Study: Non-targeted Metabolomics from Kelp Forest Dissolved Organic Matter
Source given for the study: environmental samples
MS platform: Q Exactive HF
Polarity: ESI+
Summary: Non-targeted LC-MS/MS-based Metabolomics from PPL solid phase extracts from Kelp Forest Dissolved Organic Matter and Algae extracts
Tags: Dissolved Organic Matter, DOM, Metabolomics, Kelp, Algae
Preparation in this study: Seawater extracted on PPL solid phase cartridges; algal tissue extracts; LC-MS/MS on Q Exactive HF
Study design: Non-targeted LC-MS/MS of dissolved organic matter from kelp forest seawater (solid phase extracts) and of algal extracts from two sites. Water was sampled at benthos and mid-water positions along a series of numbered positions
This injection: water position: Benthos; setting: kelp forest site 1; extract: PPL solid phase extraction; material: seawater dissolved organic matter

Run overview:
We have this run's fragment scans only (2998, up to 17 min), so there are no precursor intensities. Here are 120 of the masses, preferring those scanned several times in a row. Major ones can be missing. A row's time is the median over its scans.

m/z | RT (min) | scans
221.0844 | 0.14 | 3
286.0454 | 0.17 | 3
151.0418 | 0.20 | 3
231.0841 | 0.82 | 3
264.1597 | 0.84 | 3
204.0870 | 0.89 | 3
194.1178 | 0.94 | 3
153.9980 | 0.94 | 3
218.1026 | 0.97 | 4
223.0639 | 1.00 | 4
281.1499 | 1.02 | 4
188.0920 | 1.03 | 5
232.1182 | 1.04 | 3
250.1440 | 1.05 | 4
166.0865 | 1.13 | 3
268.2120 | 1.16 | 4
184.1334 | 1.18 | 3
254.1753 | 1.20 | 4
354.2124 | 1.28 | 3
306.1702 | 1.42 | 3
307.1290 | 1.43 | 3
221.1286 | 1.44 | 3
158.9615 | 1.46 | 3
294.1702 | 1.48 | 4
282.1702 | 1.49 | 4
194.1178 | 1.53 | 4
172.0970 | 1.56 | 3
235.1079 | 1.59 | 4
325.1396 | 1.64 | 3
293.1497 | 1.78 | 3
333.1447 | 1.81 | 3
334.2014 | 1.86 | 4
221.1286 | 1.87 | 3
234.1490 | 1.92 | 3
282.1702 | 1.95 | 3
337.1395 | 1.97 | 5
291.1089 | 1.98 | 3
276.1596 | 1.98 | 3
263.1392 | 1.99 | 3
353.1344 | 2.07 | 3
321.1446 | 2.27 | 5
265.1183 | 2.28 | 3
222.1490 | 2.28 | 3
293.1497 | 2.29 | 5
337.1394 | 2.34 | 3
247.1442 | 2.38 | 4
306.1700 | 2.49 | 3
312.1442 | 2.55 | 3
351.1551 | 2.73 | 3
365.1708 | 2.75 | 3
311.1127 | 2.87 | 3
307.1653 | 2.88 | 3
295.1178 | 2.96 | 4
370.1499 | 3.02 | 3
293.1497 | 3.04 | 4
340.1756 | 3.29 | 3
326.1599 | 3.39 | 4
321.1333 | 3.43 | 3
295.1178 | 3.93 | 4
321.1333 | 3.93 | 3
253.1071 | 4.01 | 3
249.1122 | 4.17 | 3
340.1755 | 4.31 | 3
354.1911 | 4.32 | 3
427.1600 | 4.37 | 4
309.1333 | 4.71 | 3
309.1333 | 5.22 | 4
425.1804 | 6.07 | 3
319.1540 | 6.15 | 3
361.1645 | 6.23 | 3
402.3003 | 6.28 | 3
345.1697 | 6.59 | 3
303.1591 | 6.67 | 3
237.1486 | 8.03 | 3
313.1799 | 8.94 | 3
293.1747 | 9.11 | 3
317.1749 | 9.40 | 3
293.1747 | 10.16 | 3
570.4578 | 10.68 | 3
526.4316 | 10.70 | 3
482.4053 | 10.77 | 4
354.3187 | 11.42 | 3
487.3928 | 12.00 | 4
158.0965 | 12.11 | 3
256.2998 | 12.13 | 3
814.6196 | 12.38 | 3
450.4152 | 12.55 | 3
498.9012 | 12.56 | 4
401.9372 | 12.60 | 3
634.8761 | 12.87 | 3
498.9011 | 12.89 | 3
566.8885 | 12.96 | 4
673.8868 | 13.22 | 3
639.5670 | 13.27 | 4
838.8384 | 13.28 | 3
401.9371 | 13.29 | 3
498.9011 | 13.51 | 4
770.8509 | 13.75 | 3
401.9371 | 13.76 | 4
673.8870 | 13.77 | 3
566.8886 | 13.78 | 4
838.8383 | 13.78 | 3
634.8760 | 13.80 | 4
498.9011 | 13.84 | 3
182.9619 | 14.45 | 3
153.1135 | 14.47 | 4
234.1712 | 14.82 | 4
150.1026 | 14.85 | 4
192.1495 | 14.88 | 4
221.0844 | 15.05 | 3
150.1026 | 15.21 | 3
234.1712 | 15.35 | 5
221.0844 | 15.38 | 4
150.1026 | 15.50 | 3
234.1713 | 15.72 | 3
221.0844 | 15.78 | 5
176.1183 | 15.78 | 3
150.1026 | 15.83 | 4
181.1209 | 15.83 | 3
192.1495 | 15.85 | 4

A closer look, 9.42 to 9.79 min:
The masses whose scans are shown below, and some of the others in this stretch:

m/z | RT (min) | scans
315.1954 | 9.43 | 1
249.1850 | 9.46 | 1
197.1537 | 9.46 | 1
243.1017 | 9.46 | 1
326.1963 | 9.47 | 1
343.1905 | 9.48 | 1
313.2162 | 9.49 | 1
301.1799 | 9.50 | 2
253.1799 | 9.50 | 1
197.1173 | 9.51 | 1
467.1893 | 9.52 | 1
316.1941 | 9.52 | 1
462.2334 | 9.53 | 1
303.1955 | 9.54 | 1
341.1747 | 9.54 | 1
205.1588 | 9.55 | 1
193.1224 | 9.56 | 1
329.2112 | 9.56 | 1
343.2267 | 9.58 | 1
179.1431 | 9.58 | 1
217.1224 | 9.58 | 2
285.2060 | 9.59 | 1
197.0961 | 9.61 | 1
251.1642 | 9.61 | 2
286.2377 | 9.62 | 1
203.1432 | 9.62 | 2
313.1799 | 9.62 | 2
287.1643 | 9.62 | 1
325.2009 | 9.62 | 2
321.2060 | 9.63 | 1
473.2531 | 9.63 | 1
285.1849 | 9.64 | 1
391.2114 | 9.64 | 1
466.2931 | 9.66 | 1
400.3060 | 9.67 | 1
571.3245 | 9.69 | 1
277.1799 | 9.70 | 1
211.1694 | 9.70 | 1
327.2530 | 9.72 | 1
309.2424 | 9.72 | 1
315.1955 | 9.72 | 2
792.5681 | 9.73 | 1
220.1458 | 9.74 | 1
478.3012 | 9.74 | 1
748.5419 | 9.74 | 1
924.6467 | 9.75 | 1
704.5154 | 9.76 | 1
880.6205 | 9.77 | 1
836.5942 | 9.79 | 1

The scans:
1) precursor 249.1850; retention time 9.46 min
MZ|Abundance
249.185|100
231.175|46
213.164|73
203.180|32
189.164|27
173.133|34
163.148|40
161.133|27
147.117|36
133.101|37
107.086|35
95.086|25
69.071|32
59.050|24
Peaks explained: 231.175 C16H23O+, 213.164 C16H21+, 163.148 C12H19+, 133.101 C10H13+. Composition C16H25O2+; not identified further. Estimated probability 1.00.

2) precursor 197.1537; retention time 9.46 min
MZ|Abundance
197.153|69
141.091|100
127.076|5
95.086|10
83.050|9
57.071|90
Peaks explained: 141.091 C8H13O2+, 95.086 C7H11+, 83.050 C5H7O+, 57.071 C4H9+. Ion C12H21O2+, likely [M+H]+ of C12H20O2; structure open. Estimated probability 0.95.
Ranked candidates for C12H20O2 [M+H]+: 2-tert-butyl-5,5-dimethylcyclohexane-1,3-dione, CC1(C)CC(=O)C(C(C)(C)C)C(=O)C1: 44%; 5,5-dimethyl-3-(2-methylpropoxy)cyclohex-2-en-1-one, CC(C)COC1=CC(=O)CC(C)(C)C1: 6%; not listed: 50%

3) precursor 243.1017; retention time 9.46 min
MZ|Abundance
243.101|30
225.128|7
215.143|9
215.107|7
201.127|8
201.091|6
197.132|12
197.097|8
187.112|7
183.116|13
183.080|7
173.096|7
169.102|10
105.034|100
Assigned ions: 197.097 C14H13O+, 183.080 C13H11O+, 169.102 C13H13+, 105.034 C7H5O+. Composition C15H15O3+; not identified further. Estimated probability 1.00.

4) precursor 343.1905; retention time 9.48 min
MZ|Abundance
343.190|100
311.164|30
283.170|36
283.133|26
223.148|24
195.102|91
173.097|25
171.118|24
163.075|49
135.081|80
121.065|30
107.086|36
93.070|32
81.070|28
Peaks explained: 195.102 C11H15O3+, 135.081 C9H11O+. Composition C21H27O4+; not identified further. Estimated probability 1.00.

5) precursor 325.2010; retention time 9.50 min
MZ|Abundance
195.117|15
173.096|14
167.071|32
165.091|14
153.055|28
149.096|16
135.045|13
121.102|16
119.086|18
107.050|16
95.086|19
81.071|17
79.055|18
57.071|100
Peaks explained: 167.071 C9H11O3+, 153.055 C8H9O3+, 57.071 C4H9+. Composition C18H29O5+; not identified further. Estimated probability 0.96.

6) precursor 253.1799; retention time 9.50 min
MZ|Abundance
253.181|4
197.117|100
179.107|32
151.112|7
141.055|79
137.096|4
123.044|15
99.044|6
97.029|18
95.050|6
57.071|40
Fragment formulas: 197.117 C11H17O3+, 141.055 C7H9O3+. Ion C15H25O3+, likely [M+H]+ of C15H24O3; structure open. Estimated probability 0.94.
Ranked candidates for C15H24O3 [M+H]+: 5,7-ditert-butyl-8-oxabicyclo[3.2.1]octane-3,6-dione, CC(C)(C)C1C(=O)C2(C(C)(C)C)CC(=O)CC1O2: 9%; CC(C)(C)CC(=O)C=CC=CC(=O)OC(C)(C)C (in silico): 4%; not listed: 87%

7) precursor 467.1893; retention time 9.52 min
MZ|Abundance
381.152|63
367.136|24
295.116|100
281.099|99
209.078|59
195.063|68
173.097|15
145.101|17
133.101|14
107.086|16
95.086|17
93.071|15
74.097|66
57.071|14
Low-mass fragments fit 145.101 C11H13+, 107.086 C8H11+, 95.086 C7H11+, 93.071 C7H9+, 74.097 C4H12N+.

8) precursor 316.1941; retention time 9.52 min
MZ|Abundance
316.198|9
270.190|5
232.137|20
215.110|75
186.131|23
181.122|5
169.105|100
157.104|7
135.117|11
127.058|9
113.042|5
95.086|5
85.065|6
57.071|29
Fragments: 215.110 C11H19O2S+, 169.105 C10H17S+. Ion C16H30NO3S+, likely [M+H]+ of C16H29NO3S; structure open. Estimated probability 0.92.

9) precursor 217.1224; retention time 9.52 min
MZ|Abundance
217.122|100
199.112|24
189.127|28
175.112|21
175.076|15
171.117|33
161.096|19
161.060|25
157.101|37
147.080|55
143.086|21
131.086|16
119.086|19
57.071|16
Assigned ions: 189.127 C13H17O+, 171.117 C13H15+, 157.101 C12H13+, 147.080 C10H11O+. Composition C14H17O2+; not identified further. Estimated probability 0.99.

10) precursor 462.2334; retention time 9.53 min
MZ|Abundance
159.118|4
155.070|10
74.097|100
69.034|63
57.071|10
Fragment formulas: 159.118 C12H15+, 155.070 C8H11O3+, 74.097 C4H12N+, 69.034 C4H5O+, 57.071 C4H9+. Ion formula probably C21H36NO10+. Estimated probability 0.55.

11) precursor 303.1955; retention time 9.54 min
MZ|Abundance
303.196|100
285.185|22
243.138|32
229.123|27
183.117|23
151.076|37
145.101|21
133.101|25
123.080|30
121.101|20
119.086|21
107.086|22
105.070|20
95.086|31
Composition C19H27O3+; not identified further. Estimated probability 1.00.

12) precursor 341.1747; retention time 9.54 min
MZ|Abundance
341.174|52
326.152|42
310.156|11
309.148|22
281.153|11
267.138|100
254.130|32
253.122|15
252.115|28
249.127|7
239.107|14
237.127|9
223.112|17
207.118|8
Assigned product ions: 267.138 C18H19O2+, 253.122 C17H17O2+, 223.112 C16H15O+. Composition C21H25O4+; not identified further. Estimated probability 0.99.

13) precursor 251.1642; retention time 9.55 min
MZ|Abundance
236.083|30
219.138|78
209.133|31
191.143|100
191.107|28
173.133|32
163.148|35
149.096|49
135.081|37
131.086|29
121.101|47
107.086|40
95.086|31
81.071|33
Fragments: 219.138 C14H19O2+, 191.143 C13H19O+, 149.096 C10H13O+, 121.101 C9H13+. Ion C15H23O3+, likely [M+H]+ of C15H22O3; structure open. Estimated probability 0.83.

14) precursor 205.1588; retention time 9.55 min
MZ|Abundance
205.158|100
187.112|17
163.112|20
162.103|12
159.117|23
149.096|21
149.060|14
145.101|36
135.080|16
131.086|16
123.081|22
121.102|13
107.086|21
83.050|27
Assigned ions: 159.117 C12H15+, 145.101 C11H13+, 123.081 C8H11O+, 83.050 C5H7O+. Composition C14H21O+; not identified further. Estimated probability 1.00.

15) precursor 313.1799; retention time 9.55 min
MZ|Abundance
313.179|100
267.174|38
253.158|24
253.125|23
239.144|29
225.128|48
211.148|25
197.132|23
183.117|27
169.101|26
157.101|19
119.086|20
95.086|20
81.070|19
Fragments: 267.174 C19H23O+, 239.144 C17H19O+, 225.128 C16H17O+. Composition C20H25O3+; not identified further. Estimated probability 1.00.

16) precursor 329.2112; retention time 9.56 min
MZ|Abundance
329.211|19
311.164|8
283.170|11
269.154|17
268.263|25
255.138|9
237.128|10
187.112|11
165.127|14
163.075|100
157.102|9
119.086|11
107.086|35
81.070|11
Fragments: 163.075 C10H11O2+, 107.086 C8H11+. Composition C21H29O3+; not identified further. Estimated probability 1.00.

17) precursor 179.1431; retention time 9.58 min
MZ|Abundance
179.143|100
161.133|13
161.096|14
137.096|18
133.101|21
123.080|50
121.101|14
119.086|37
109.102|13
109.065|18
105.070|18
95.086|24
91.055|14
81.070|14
Assigned ions: 133.101 C10H13+, 123.080 C8H11O+, 119.086 C9H11+, 95.086 C7H11+. Ion C12H19O+, likely [M+H]+ of C12H18O; structure open. Estimated probability 0.75.

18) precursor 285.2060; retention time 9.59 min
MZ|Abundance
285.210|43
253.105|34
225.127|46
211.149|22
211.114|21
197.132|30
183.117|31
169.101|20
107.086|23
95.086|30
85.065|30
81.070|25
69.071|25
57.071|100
Peaks explained: 183.117 C14H15+, 95.086 C7H11+, 57.071 C4H9+. Composition C16H29O4+; not identified further. Estimated probability 0.97.

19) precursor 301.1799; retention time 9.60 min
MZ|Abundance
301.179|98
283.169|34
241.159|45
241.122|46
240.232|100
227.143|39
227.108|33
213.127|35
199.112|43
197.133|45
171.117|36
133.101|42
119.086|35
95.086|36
Mass differences fit H2O to 283.169, C2H4O2 to 241.159. Fragment formulas: 241.159 C17H21O+, 199.112 C14H15O+, 197.133 C15H17+, 133.101 C10H13+. Composition C19H25O3+; not identified further. Estimated probability 1.00.

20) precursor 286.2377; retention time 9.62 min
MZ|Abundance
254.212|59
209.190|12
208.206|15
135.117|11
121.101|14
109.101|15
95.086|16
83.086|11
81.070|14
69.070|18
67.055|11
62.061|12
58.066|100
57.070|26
Assigned product ions: 254.212 C15H28NO2+, 58.066 C3H8N+. Composition C16H32NO3+; not identified further. Estimated probability 1.00.

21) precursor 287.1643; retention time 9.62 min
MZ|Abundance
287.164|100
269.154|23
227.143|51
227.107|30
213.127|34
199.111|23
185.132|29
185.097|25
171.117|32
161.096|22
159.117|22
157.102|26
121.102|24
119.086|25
Composition C18H23O3+; not identified further. Estimated probability 0.99.

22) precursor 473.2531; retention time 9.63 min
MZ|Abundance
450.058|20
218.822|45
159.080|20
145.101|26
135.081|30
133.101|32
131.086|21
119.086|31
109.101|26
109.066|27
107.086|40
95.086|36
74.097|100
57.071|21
Ion formula probably C27H37O7+. This scan alone may not settle the call. Estimated probability 0.88.

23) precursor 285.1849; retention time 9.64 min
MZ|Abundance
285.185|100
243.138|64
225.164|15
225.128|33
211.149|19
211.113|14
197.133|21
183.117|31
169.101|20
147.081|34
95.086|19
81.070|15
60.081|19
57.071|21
Assigned ions: 243.138 C16H19O2+, 225.128 C16H17O+, 147.081 C10H11O+. Composition C19H25O2+; not identified further. Estimated probability 0.99.

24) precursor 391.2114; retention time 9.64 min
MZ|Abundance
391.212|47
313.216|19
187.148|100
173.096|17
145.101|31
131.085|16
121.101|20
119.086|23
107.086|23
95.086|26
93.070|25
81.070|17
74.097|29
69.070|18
Peaks explained: 187.148 C14H19+, 145.101 C11H13+, 119.086 C9H11+, 107.086 C8H11+, 95.086 C7H11+, 93.070 C7H9+. Ion formula probably C22H31O6+. Estimated probability 0.81.

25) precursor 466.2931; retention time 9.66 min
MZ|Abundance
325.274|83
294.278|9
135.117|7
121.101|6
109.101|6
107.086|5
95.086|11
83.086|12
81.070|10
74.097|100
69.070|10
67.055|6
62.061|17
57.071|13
Fragments: 325.274 C20H37O3+, 74.097 C4H12N+, 62.061 C2H8NO+, 57.071 C4H9+. LPE 17:1, C22H44NO7P, [M+H]+; lysophosphatidylethanolamine by its class-specific fragments.

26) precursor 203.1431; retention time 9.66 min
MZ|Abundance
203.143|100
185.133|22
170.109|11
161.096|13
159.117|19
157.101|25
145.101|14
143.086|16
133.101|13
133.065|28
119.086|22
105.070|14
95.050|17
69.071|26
Assigned ions: 133.065 C9H9O+, 69.071 C5H9+. Composition C14H19O+; not identified further. Estimated probability 1.00.

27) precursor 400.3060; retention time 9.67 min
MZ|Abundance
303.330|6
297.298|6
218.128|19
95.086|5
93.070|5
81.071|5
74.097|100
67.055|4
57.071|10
Composition C22H42NO5+; not identified further. Estimated probability 0.97.

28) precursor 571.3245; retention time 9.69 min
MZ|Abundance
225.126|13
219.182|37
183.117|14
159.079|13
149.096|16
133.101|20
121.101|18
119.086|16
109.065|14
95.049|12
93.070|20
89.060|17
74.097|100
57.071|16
Low-mass fragments fit 121.101 C9H13+, 119.086 C9H11+, 93.070 C7H9+, 89.060 C4H9O2+, 74.097 C4H12N+.

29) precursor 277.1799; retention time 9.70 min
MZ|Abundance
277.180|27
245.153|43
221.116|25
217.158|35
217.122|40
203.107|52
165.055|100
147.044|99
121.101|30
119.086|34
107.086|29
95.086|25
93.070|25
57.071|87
Mass differences fit CH4O to 245.153, C2H4O2 to 217.158. Composition C17H25O3+; not identified further. This scan alone may not settle the call. Estimated probability 0.98.

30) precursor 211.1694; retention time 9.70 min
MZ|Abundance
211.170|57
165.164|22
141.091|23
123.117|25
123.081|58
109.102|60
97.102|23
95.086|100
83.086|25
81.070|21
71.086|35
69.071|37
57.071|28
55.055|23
Peaks explained: 109.102 C8H13+, 95.086 C7H11+. Ion C13H23O2+, likely [M+H]+ of C13H22O2; structure open. Estimated probability 0.85.

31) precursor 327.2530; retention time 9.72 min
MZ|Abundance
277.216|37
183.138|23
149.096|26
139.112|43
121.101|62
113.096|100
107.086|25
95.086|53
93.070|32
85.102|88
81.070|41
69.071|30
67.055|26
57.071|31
Assigned product ions: 113.096 C7H13O+, 85.102 C6H13+. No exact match. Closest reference: FA 18:2;O ([M+H]+ 297.2424), shifted by +30.0106 (+CH2O). So [M+H]+ of C19H34O4. The link is tentative.

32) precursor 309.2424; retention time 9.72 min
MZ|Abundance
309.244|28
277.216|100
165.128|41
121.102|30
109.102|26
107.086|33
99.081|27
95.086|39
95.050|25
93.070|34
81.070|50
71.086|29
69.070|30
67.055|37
Comes out with scan 31, and the two masses fit one molecule, C19H34O4, as [M+H]+ there and [M+H-H2O]+ here. So this ion is probably C19H33O3+.

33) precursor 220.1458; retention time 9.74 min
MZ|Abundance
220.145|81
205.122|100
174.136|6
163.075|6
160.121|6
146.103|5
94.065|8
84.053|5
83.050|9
Low-mass fragments fit 94.065 C6H8N+, 83.050 C5H7O+.

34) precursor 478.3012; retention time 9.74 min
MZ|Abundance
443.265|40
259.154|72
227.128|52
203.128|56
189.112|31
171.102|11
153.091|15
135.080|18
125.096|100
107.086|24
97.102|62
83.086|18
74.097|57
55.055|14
Assigned product ions: 259.154 C13H23O5+, 125.096 C8H13O+. Composition C23H44NO9+; not identified further. Estimated probability 1.00.

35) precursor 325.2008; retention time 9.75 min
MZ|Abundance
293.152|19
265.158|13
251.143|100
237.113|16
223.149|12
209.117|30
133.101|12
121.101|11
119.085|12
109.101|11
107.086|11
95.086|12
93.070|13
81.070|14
Ion C18H29O5+, likely [M+H]+ of C18H28O5; structure open. This scan alone may not settle the call. Estimated probability 0.71.

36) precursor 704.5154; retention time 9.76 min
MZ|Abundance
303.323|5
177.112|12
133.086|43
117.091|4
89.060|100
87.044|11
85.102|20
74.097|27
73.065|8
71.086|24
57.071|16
Fragment formulas: 133.086 C6H13O3+, 89.060 C4H9O2+. Composition C34H74NO13+; not identified further. Estimated probability 0.99. Likely class: Organooxygen compounds.

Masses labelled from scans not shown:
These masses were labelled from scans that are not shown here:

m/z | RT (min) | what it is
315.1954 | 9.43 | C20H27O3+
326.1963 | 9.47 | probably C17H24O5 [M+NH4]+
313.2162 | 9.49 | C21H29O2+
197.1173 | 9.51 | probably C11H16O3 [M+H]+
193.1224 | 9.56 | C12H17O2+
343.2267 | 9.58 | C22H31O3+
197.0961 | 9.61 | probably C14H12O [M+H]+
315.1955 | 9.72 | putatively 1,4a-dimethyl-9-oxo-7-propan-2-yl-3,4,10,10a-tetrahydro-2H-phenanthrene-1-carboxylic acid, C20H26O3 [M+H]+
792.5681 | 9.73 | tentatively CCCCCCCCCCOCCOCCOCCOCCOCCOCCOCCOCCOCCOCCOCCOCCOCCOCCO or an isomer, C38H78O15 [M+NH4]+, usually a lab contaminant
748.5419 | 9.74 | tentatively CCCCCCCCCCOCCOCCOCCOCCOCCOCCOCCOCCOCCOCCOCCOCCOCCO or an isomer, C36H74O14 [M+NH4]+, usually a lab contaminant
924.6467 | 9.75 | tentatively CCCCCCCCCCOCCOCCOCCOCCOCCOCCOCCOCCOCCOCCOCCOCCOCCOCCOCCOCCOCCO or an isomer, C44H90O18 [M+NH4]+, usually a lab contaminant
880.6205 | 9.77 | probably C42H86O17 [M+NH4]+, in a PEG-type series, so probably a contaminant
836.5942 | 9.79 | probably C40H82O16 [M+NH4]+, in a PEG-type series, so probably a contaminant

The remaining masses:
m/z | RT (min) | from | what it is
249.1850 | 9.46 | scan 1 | C16H25O2+
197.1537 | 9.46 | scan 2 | probably C12H20O2 [M+H]+
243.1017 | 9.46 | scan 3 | C15H15O3+
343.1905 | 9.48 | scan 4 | C21H27O4+
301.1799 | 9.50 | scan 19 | C19H25O3+
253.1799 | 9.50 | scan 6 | probably C15H24O3 [M+H]+
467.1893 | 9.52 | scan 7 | unknown
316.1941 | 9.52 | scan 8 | probably C16H29NO3S [M+H]+
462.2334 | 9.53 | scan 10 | tentatively C21H36NO10+
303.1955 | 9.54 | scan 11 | C19H27O3+
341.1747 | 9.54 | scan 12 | C21H25O4+
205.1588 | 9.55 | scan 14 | C14H21O+
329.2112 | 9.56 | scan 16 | C21H29O3+
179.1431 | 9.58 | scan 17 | probably C12H18O [M+H]+
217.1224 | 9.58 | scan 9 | C14H17O2+
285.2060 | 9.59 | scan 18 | C16H29O4+
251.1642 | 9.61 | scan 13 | probably C15H22O3 [M+H]+
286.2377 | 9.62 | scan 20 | C16H32NO3+
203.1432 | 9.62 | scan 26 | C14H19O+
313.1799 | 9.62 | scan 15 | C20H25O3+
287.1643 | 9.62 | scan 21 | C18H23O3+
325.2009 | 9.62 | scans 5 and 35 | probably C18H28O5 [M+H]+
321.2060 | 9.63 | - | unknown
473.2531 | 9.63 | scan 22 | tentatively C27H37O7+
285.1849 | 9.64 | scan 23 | C19H25O2+
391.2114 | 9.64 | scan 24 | tentatively C22H31O6+
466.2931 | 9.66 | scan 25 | LPE 17:1, C22H44NO7P [M+H]+
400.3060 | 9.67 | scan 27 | C22H42NO5+
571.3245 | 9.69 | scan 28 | unknown
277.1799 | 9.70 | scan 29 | probably C17H25O3+
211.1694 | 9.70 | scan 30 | probably C13H22O2 [M+H]+
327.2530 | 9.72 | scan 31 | probably C19H34O4 [M+H]+
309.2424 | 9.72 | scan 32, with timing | probably [M+H-H2O]+ of the molecule that gives 327.2530 (C19H34O4)
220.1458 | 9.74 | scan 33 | unknown
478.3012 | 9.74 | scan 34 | C23H44NO9+
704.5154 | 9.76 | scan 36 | C34H74NO13+, in a PEG-type series, so probably a contaminant

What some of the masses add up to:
- At 9.72 min, 2 masses probably come from one molecule, C19H34O4: 327.2530 [M+H]+ and 309.2424 [M+H-H2O]+.